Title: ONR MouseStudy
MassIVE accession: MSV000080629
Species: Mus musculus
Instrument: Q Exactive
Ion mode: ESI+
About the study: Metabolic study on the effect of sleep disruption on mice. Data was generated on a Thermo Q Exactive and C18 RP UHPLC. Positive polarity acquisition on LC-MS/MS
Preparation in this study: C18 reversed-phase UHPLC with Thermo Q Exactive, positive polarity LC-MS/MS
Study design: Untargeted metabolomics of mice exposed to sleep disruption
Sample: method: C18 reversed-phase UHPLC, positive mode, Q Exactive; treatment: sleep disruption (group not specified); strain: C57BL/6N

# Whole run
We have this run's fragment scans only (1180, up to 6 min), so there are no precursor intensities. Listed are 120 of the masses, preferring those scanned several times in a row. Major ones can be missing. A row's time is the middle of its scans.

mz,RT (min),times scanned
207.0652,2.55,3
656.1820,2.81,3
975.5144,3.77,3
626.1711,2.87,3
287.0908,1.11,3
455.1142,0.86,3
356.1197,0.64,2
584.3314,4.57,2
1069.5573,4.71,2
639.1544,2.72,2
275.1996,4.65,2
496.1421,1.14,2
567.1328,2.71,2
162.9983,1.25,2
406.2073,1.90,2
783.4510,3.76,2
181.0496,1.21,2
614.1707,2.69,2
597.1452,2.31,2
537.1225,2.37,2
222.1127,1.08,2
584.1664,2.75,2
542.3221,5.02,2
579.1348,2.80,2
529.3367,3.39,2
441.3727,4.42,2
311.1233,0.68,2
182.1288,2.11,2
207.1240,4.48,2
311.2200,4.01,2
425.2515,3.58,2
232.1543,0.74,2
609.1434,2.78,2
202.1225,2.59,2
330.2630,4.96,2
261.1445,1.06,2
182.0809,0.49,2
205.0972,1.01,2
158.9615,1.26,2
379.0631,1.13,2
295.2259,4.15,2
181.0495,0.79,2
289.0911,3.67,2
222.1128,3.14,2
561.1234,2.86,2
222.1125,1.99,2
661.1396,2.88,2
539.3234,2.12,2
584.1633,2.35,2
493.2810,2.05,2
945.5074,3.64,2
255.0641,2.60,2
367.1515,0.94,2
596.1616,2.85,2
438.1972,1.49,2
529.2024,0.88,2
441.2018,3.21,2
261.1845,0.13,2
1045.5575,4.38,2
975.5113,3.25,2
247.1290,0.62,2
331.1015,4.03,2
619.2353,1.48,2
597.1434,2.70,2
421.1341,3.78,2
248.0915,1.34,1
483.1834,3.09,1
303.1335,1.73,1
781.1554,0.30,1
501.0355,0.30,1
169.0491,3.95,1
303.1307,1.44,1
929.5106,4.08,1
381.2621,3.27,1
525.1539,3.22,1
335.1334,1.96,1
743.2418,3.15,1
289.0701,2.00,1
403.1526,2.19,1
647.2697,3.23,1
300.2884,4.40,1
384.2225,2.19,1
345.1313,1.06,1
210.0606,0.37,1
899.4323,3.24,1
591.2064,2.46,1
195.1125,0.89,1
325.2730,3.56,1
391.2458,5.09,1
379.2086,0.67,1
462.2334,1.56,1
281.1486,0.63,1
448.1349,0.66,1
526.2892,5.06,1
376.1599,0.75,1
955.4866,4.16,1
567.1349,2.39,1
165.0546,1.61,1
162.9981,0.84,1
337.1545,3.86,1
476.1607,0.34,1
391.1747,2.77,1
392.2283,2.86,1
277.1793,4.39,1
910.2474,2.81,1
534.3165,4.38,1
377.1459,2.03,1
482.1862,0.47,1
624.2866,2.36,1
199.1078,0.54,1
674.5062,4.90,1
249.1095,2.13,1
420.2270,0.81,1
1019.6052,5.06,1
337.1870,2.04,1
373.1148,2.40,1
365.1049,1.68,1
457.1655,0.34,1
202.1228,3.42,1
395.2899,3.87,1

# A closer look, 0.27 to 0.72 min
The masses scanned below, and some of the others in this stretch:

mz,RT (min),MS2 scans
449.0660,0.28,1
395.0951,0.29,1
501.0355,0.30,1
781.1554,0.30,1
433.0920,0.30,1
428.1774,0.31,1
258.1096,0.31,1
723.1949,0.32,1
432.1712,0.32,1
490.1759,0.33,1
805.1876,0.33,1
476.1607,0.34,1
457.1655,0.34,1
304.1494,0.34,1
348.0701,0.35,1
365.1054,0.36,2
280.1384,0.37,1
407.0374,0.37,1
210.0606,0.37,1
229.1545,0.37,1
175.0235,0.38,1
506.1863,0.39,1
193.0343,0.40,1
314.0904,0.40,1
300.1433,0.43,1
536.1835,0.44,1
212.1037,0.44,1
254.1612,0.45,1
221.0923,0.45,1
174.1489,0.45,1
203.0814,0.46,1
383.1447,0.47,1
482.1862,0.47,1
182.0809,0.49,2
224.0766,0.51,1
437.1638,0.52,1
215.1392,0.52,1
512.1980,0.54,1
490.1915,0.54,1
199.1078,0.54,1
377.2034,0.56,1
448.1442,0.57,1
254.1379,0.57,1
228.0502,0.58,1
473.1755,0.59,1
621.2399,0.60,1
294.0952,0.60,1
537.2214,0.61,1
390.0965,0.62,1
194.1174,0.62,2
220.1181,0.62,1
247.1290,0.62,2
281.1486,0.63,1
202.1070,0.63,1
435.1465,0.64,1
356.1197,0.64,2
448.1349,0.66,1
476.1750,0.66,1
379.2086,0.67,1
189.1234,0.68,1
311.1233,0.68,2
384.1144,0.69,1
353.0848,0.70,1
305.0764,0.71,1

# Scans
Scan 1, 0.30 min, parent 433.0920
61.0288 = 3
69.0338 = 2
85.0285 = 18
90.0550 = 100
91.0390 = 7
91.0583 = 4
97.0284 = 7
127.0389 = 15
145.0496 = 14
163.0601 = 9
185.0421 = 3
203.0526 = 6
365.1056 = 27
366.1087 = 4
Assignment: By mass alone: 91.0390 C3H7O3+, 90.0550 C3H8NO2+, 85.0285 C4H5O2+.

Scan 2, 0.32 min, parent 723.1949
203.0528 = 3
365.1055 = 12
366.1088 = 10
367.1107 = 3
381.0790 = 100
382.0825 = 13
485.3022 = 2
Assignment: Tentative formulas, best first: C27H40NaO21+, score 0.69. Top candidate: [M+Na]+ of C27H40O21. If C27H40NaO21+: fragment formulas: 381.0790 C15H18NaO10+, 365.1055 C12H22NaO11+.

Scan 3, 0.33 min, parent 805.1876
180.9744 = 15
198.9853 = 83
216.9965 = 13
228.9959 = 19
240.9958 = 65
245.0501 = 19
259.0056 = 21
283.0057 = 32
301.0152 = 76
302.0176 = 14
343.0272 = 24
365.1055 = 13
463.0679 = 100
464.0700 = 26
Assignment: No annotation.

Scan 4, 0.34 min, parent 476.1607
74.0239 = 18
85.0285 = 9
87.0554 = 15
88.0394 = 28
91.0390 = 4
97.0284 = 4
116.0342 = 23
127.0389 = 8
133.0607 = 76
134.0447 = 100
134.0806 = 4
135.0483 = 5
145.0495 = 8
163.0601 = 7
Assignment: By mass alone: 116.0342 C4H6NO3+, 88.0394 C3H6NO2+, 87.0554 C3H7N2O+, 85.0285 C4H5O2+, 74.0239 C2H4NO2+.

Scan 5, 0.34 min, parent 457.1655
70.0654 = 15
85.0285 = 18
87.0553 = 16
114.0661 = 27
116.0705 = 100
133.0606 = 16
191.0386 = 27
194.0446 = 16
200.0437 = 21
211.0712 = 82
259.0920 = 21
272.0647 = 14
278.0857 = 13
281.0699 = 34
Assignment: Losses from the precursor: C12H20O10 to 133.0606. By mass alone: 116.0705 C5H10NO2+, 114.0661 C4H8N3O+, 87.0553 C3H7N2O+, 85.0285 C4H5O2+, 70.0654 C4H8N+.

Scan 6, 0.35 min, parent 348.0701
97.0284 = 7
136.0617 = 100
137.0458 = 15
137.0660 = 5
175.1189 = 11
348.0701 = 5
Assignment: Likely adenosine 5'-monophosphate, Nc1ncnc2c1ncn2C1OC(COP(=O)(O)O)C(O)C1O or a close isomer (C10H14N5O7P, [M+H]+). Class: Purine nucleotides.
Chance of each structure for C10H14N5O7P [M+H]+: adenosine 5'-monophosphate, Nc1ncnc2c1ncn2C1OC(COP(=O)(O)O)C(O)C1O (0.26) | 2'-Adenylic acid, Nc1ncnc2c1ncn2C1OC(CO)C(O)C1OP(=O)(O)O (0.16) | 3'-AMP, Nc1ncnc2c1ncn2C1OC(CO)C(OP(=O)(O)O)C1O (0.09) | Nc1ncnc2c1ncn2C1OC(CO)C2OP(O)(O)(O)OC21 (0.05) | N=c1c2ncn(C3OC(CO)C(O)C3O)c2ncn1P(=O)(O)O (0.04) | none of these (0.40)
Fragment ions: 97.0284 = C5H5O2+ | 136.0617 = C5H6N5+ | 137.0458 = C5H5N4O+ | 348.0701 = C10H15N5O7P+ precursor

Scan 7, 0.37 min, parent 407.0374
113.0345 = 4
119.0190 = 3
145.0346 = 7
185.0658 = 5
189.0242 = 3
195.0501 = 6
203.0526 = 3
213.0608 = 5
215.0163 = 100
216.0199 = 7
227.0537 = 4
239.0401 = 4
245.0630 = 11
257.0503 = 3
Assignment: Tentative formulas, best first: C11H18N2NaO9P2+, score 0.22.

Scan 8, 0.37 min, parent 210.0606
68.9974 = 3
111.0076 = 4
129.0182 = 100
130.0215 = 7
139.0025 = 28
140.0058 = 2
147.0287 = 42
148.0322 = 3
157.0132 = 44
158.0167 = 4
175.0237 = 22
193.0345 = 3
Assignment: Citric acid, C6H8O7, [M+NH4]+, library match (level 2). SMILES O=C(O)CC(O)(CC(=O)O)C(=O)O. Class: Carboxylic acids and derivatives.
Fragment ions: 68.9974 = C3HO2+ | 111.0076 = C5H3O3+ | 129.0182 = C5H5O4+ | 147.0287 = C5H7O5+ (CH5NO2 lost) | 157.0132 = C6H5O5+ (2 H2O + NH3 lost) | 175.0237 = C6H7O6+ (H2O + NH3 lost) | 193.0345 = C6H9O7+ (NH3 lost)

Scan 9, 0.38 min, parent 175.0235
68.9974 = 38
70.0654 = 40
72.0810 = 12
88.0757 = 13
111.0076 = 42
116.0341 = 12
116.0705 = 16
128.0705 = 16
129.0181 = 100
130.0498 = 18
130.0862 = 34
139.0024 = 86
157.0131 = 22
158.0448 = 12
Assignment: Comes out with scan 8, and together they fit one molecule, C6H8O7, as [M+NH4]+ there and [M+H-H2O]+ here. Without that clue: Losses from the precursor: H2O to 157.0131, 2 H2O to 139.0024, CH2O2 to 129.0181, CH2O2 + H2O to 111.0076. By mass alone: 111.0076 C5H3O3+.

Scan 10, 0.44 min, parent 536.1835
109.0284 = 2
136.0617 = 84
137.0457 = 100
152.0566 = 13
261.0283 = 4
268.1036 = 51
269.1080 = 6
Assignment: No annotation.

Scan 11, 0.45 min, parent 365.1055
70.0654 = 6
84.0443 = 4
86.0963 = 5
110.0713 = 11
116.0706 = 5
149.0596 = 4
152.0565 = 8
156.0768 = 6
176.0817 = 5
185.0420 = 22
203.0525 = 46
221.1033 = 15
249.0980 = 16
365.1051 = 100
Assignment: Losses from the precursor: C6H10O5 to 203.0525, C6H12O6 to 185.0420. By mass alone: 116.0706 C5H10NO2+, 86.0963 C5H12N+, 84.0443 C4H6NO+, 70.0654 C4H8N+.

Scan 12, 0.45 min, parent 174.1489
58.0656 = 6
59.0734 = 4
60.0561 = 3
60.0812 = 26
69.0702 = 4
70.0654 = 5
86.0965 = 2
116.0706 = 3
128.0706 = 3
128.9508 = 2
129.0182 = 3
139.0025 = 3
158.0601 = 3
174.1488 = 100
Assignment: Composition C9H20NO2+; not identified further.
Fragment ions: 58.0656 = C3H8N+ | 60.0812 = C3H10N+ | 69.0702 = C5H9+ | 70.0654 = C4H8N+ | 86.0965 = C5H12N+ (C4H8O2 lost) | 116.0706 = C5H10NO2+ (C4H10 lost) | 174.1488 = C9H20NO2+ precursor

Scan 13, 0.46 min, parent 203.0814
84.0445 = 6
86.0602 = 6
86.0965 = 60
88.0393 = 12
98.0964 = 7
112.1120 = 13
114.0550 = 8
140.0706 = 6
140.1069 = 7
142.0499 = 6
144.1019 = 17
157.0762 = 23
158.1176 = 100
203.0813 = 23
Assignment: Composition C11H11N2O2+; not identified further. Another ion of the same compound would help confirm this. Much of the strong signal is not assigned to this ion.

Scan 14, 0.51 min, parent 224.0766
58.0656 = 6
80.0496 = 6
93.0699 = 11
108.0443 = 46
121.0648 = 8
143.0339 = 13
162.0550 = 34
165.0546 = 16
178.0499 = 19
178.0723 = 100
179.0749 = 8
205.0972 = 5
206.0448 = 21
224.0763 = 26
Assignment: Tentatively N2-Carboxyethyl-guanine, O=C(O)CCNc1nc2nc[nH]c2c(=O)[nH]1 or a related isomer (C8H9N5O3, [M+H]+). A better scan would help confirm this.
Fragment ions: 80.0496 = C5H6N+ | 108.0443 = C6H6NO+ | 178.0723 = C7H8N5O+ (CH2O2 lost) | 224.0763 = C8H10N5O3+ precursor

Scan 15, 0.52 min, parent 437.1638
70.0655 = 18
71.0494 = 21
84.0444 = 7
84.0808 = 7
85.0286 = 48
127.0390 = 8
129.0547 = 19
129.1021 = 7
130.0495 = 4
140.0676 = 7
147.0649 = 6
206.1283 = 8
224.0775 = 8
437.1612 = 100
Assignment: By mass alone: 130.0495 C5H8NO3+, 129.0547 C6H9O3+, 127.0390 C6H7O3+, 85.0286 C4H5O2+, 84.0808 C5H10N+, 84.0444 C4H6NO+, 71.0494 C4H7O+, 70.0655 C4H8N+.

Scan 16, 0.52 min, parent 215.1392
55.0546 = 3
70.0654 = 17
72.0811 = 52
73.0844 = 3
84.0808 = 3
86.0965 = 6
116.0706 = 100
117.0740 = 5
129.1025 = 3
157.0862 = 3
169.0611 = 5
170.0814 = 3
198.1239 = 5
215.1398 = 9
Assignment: Neutral formula C10H18N2O3 ([M+H]+); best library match Valylproline, SMILES CC(C)C(N)C(=O)N1CCCC1C(=O)O. Belongs to Carboxylic acids and derivatives.
Fragment ions: 55.0546 = C4H7+ | 70.0654 = C4H8N+ pyrrolinium (proline/pyrrolidine immonium) | 72.0811 = C4H10N+ valine immonium | 84.0808 = C5H10N+ | 86.0965 = C5H12N+ | 116.0706 = C5H10NO2+ (C5H9NO lost) | 129.1025 = C6H13N2O+ (C4H6O2 lost) | 170.0814 = C8H12NO3+ (C2H7N lost) | 215.1398 = C10H19N2O3+ precursor

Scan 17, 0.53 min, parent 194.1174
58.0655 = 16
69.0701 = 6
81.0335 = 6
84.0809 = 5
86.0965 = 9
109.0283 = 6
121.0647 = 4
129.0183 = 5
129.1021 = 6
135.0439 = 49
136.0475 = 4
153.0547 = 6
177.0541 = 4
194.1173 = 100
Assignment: Composition C11H16NO2+; not identified further.
Fragment ions: 58.0655 = C3H8N+ | 69.0701 = C5H9+ | 81.0335 = C5H5O+ | 84.0809 = C5H10N+ | 86.0965 = C5H12N+ | 109.0283 = C6H5O2+ (C5H11N lost) | 121.0647 = C8H9O+ (C3H7NO lost) | 135.0439 = C8H7O2+ (C3H9N lost) | 194.1173 = C11H16NO2+ precursor

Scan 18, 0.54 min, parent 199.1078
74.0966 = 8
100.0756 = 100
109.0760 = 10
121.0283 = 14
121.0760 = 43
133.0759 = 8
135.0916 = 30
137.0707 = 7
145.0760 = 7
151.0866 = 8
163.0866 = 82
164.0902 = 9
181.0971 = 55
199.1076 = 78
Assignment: C9H15N2O3+; most likely C9H14N2O3 as [M+H]+. No structure assigned.
Chance of each structure for C9H14N2O3 [M+H]+: 2-Methyl-3-(2',3',4'-trihydroxybutyl)pyrazine, Cc1nccnc1CC(O)C(O)CO (0.36) | 4-(6-methylpyrazin-2-yl)butane-1,2,3-triol, Cc1cncc(CC(O)C(O)CO)n1 (0.13) | none of these (0.51)
Fragment ions: 74.0966 = C4H12N+ | 100.0756 = C5H10NO+ (C4H5NO2 lost) | 109.0760 = C6H9N2+ (C3H6O3 lost) | 121.0283 = C7H5O2+ | 121.0760 = C7H9N2+ (C2H6O3 lost) | 133.0759 = C8H9N2+ | 135.0916 = C8H11N2+ (CH2O2 + H2O lost) | 137.0707 = C7H9N2O+ (C2H6O2 lost) | 145.0760 = C9H9N2+ (3 H2O lost) | 151.0866 = C8H11N2O+ (CH4O2 lost) | 163.0866 = C9H11N2O+ (2 H2O lost) | 181.0971 = C9H13N2O2+ (H2O lost) | 199.1076 = C9H15N2O3+ precursor

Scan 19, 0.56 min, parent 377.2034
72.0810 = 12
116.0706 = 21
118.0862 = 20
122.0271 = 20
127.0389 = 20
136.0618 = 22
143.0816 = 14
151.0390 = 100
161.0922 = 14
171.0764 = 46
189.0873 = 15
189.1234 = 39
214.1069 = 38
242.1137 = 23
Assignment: C15H29N4O7+; most likely C15H28N4O7 as [M+H]+. No structure assigned. A better scan would help confirm this.
Chance of each structure for C15H28N4O7 [M+H]+: CC(NC(=O)C(NC(=O)C(N)CO)C(C)O)C(=O)NC(C(=O)O)C(C)C (in silico) (0.16) | none of these (0.84)
Fragment ions: 72.0810 = C4H10N+ | 116.0706 = C5H10NO2+ | 118.0862 = C5H12NO2+ | 127.0389 = C6H7O3+ | 143.0816 = C6H11N2O2+ | 151.0390 = C8H7O3+ | 161.0922 = C6H13N2O3+ | 171.0764 = C7H11N2O3+ | 189.0873 = C7H13N2O4+ | 189.1234 = C8H17N2O3+ | 214.1069 = C10H16NO4+ | 242.1137 = C10H16N3O4+

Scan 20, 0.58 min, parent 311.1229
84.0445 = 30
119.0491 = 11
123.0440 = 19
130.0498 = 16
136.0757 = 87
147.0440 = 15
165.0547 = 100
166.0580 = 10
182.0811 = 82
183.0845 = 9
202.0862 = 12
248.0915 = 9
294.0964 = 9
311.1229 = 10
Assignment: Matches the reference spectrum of Glutamyltyrosine. Formula C14H18N2O6, ion [M+H]+, structure c1cc(CC(N=C(O)CCC(N)C(=O)O)C(=O)O)ccc1O. Class: Organic acids and derivatives > Carboxylic acids and derivatives.
Fragment ions: 84.0445 = C4H6NO+ | 119.0491 = C8H7O+ | 123.0440 = C7H7O2+ | 130.0498 = C5H8NO3+ | 136.0757 = C8H10NO+ tyrosine immonium | 147.0440 = C9H7O2+ | 165.0547 = C9H9O3+ | 182.0811 = C9H12NO3+ | 202.0862 = C12H12NO2+ | 248.0915 = C13H14NO4+ (CH5NO2 lost) | 294.0964 = C14H16NO6+ (NH3 lost) | 311.1229 = C14H19N2O6+ precursor

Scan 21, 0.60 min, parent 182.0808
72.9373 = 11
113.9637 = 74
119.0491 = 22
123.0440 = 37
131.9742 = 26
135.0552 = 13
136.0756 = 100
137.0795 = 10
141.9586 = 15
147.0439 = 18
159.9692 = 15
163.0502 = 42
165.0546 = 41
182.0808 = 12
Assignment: Appears at about the same time as scan 18, and together they fit one molecule, C9H14N2O3, as [M+H]+ there and [M+H-NH3]+ here. Going by this scan only: [M+H]+ of C9H11NO3: Tyrosine, NC(Cc1ccc(O)cc1)C(=O)O. Class: Carboxylic acids and derivatives.
Chance of each structure for C9H11NO3 [M+H]+: Tyrosine, NC(Cc1ccc(O)cc1)C(=O)O (0.92) | none of these (0.08)
Fragment ions: 119.0491 = C8H7O+ (CH5NO2 lost) | 123.0440 = C7H7O2+ (C2H5NO lost) | 136.0756 = C8H10NO+ tyrosine immonium | 147.0439 = C9H7O2+ (H2O + NH3 lost) | 165.0546 = C9H9O3+ (NH3 lost) | 182.0808 = C9H12NO3+ precursor

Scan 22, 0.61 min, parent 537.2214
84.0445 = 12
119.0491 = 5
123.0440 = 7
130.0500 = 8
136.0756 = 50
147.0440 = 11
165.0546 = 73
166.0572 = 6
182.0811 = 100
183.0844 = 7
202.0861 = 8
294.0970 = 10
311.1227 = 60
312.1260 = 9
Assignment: By mass alone: 130.0500 C5H8NO3+, 84.0445 C4H6NO+.

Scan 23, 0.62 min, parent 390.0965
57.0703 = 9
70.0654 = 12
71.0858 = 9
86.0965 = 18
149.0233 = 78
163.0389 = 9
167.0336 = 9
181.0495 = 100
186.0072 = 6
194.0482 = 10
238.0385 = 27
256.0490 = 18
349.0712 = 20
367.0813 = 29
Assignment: Tentative formulas, best first: C14H20N3O8S+, score 0.51. Top candidate: [M+H]+ of C14H19N3O8S. If C14H20N3O8S+: assigned ions: 349.0712 C12H17N2O8S+, 256.0490 C7H14NO7S+, 238.0385 C7H12NO6S+, 194.0482 C6H12NO4S+, 186.0072 C3H8NO6S+, 181.0495 C9H9O4+, 167.0336 C8H7O4+, 163.0389 C9H7O3+, 149.0233 C8H5O3+, 86.0965 C5H12N+, 71.0858 C5H11+, 70.0654 C4H8N+, 57.0703 C4H9+.

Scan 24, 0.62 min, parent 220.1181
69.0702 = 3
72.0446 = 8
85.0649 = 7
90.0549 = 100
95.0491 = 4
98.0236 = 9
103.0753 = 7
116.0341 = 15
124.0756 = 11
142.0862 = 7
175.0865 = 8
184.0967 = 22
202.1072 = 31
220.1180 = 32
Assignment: [M+H]+, C9H17NO5, CC(C)(CO)C(O)C(=O)NCCC(=O)O, pantothenic acid [level 2]. Class: Organic oxygen compounds > Organooxygen compounds.
Fragment ions: 69.0702 = C5H9+ | 72.0446 = C3H6NO+ | 85.0649 = C5H9O+ | 90.0549 = C3H8NO2+ | 95.0491 = C6H7O+ | 98.0236 = C4H4NO2+ | 103.0753 = C5H11O2+ | 116.0341 = C4H6NO3+ | 124.0756 = C7H10NO+ | 142.0862 = C7H12NO2+ (C2H6O3 lost) | 184.0967 = C9H14NO3+ (2 H2O lost) | 202.1072 = C9H16NO4+ (H2O lost) | 220.1180 = C9H18NO5+ precursor

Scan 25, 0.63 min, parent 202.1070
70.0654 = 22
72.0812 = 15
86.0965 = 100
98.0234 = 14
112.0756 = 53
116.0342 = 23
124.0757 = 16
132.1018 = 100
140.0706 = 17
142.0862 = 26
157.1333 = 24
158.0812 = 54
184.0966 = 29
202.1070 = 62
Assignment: Elutes with scan 24, and the two masses fit one molecule, C9H17NO5, as [M+H]+ there and [M+H-H2O]+ here. That would make the ion C9H16NO4+.
Fragment ions: 70.0654 = C4H8N+ | 72.0812 = C4H10N+ | 86.0965 = C5H12N+ | 98.0234 = C4H4NO2+ | 112.0756 = C6H10NO+ (C3H6O3 lost) | 116.0342 = C4H6NO3+ (C5H10O lost) | 124.0757 = C7H10NO+ (C2H6O3 lost) | 132.1018 = C6H14NO2+ (C3H2O2 lost) | 140.0706 = C7H10NO2+ (C2H6O2 lost) | 142.0862 = C7H12NO2+ (C2H4O2 lost) | 158.0812 = C7H12NO3+ (C2H4O lost) | 184.0966 = C9H14NO3+ (H2O lost) | 202.1070 = C9H16NO4+ precursor

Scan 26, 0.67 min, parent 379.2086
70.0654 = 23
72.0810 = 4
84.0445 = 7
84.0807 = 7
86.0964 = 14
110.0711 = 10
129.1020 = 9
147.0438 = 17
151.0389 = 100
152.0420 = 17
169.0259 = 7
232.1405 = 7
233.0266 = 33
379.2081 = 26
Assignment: Tentatively Pentosidine, NC(CCCCn1cccc2nc(NCCCC(N)C(=O)O)nc1-2)C(=O)O (C17H26N6O4, [M+H]+). A better scan would help confirm this.
Chance of each structure for C17H26N6O4 [M+H]+: Pentosidine, NC(CCCCn1cccc2nc(NCCCC(N)C(=O)O)nc1-2)C(=O)O (0.53) | none of these (0.47)
Fragment ions: 70.0654 = C4H8N+ | 72.0810 = C4H10N+ | 84.0445 = C4H6NO+ | 84.0807 = C5H10N+ | 86.0964 = C5H12N+ | 110.0711 = C5H8N3+ | 129.1020 = C6H13N2O+ | 147.0438 = C9H7O2+ | 151.0389 = C8H7O3+ | 232.1405 = C8H18N5O3+ | 379.2081 = C17H27N6O4+ precursor

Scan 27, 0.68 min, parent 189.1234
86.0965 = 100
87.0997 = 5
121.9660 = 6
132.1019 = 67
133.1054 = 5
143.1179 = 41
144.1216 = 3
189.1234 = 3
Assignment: Composition C8H17N2O3+; not identified further. Class: Carboxylic acids and derivatives.
Fragment ions: 86.0965 = C5H12N+ | 132.1019 = C6H14NO2+ (C2H3NO lost) | 143.1179 = C7H15N2O+ (CH2O2 lost) | 189.1234 = C8H17N2O3+ precursor

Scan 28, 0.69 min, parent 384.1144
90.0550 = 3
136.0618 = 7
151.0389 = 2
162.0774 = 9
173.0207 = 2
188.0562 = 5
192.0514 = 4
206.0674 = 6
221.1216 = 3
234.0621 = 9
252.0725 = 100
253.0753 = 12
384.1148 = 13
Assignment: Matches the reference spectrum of S-N6-succinyladenosine. Formula C14H17N5O8, ion [M+H]+, structure C1(O)C(CO)OC(n2cnc3c(NC(CC(=O)O)C(=O)O)ncnc32)C1O. Compound class: Nucleosides, nucleotides, and analogues / Purine nucleosides.
Fragment ions: 136.0618 = C5H6N5+ protonated adenine | 162.0774 = C7H8N5+ | 192.0514 = C7H6N5O2+ | 206.0674 = C8H8N5O2+ | 252.0725 = C9H10N5O4+ | 384.1148 = C14H18N5O8+ precursor

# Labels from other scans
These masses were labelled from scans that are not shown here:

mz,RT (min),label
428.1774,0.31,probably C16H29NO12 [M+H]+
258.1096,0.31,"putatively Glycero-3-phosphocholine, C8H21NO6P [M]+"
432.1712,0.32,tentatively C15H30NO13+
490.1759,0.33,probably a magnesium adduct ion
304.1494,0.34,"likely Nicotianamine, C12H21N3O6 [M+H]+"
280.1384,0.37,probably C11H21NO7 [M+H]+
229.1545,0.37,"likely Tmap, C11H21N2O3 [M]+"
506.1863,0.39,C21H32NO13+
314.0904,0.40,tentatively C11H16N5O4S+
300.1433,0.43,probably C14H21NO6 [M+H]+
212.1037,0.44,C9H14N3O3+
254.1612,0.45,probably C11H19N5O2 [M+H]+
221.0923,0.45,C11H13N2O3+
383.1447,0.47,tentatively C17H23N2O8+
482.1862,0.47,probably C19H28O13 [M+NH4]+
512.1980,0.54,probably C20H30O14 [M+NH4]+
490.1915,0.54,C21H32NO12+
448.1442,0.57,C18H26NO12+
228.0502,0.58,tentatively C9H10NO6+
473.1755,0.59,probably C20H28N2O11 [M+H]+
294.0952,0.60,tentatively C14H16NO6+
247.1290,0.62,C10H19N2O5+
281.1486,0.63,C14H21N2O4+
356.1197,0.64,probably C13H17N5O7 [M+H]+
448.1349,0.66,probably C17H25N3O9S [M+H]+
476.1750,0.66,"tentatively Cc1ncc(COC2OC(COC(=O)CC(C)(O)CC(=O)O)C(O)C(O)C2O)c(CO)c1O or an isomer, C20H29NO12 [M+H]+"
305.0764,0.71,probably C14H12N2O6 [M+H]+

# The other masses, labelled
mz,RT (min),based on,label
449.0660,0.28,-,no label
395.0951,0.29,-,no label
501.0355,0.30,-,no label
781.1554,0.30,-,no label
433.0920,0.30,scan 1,no label
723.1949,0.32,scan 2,no label
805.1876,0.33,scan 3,no label
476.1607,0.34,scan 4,no label
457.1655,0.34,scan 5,no label
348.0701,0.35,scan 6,"likely adenosine 5'-monophosphate or an isomer, C10H14N5O7P [M+H]+"
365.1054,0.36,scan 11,no label
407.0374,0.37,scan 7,no label
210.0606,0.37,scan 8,"putatively Citric acid, C6H8O7 [M+NH4]+"
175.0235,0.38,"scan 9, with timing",probably [M+H-H2O]+ of the molecule that gives 210.0606 (putatively Citric acid)
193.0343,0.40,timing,probably [M+H]+ of the molecule that gives 210.0606 (putatively Citric acid)
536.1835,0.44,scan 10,no label
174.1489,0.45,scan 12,C9H20NO2+
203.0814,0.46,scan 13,probably C11H11N2O2+ (the spectrum may be mixed)
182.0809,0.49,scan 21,"Tyrosine, C9H11NO3 [M+H]+"
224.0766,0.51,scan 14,"tentatively N2-Carboxyethyl-guanine or an isomer, C8H9N5O3 [M+H]+"
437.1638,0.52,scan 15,no label
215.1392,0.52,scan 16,"putatively Valylproline, C10H18N2O3 [M+H]+"
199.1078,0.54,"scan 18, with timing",probably [M+NH4]+ of the molecule that gives 182.0809 (Tyrosine)
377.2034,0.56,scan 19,probably C15H28N4O7 [M+H]+
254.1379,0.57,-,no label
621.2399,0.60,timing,probably [2M+H]+ of the molecule that gives 311.1233 (putatively Glutamyltyrosine)
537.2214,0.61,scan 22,no label
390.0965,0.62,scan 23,no label
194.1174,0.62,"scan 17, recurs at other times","C11H16NO2+ (perhaps background, or a peak's tail)"
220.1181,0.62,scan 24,"putatively pantothenic acid, C9H17NO5 [M+H]+"
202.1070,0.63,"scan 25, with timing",probably [M+H-H2O]+ of the molecule that gives 220.1181 (putatively pantothenic acid)
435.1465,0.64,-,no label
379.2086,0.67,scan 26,"tentatively Pentosidine, C17H26N6O4 [M+H]+"
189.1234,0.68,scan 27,C8H17N2O3+
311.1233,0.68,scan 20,"putatively Glutamyltyrosine, C14H18N2O6 [M+H]+"
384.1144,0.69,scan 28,"putatively S-N6-succinyladenosine, C14H17N5O8 [M+H]+"
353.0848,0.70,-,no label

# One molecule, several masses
- At 0.37 min, 3 masses probably come from one molecule, putatively Citric acid (C6H8O7): 210.0606 [M+NH4]+, 193.0343 [M+H]+ and 175.0235 [M+H-H2O]+.
- At 0.49 min, 2 masses probably come from one molecule, Tyrosine (C9H11NO3): 182.0809 [M+H]+ and 199.1078 [M+NH4]+.
- At 0.62 min, 2 masses probably come from one molecule, putatively pantothenic acid (C9H17NO5): 220.1181 [M+H]+ and 202.1070 [M+H-H2O]+.
- At 0.68 min, 2 masses probably come from one molecule, putatively Glutamyltyrosine (C14H18N2O6): 311.1233 [M+H]+ and 621.2399 [2M+H]+.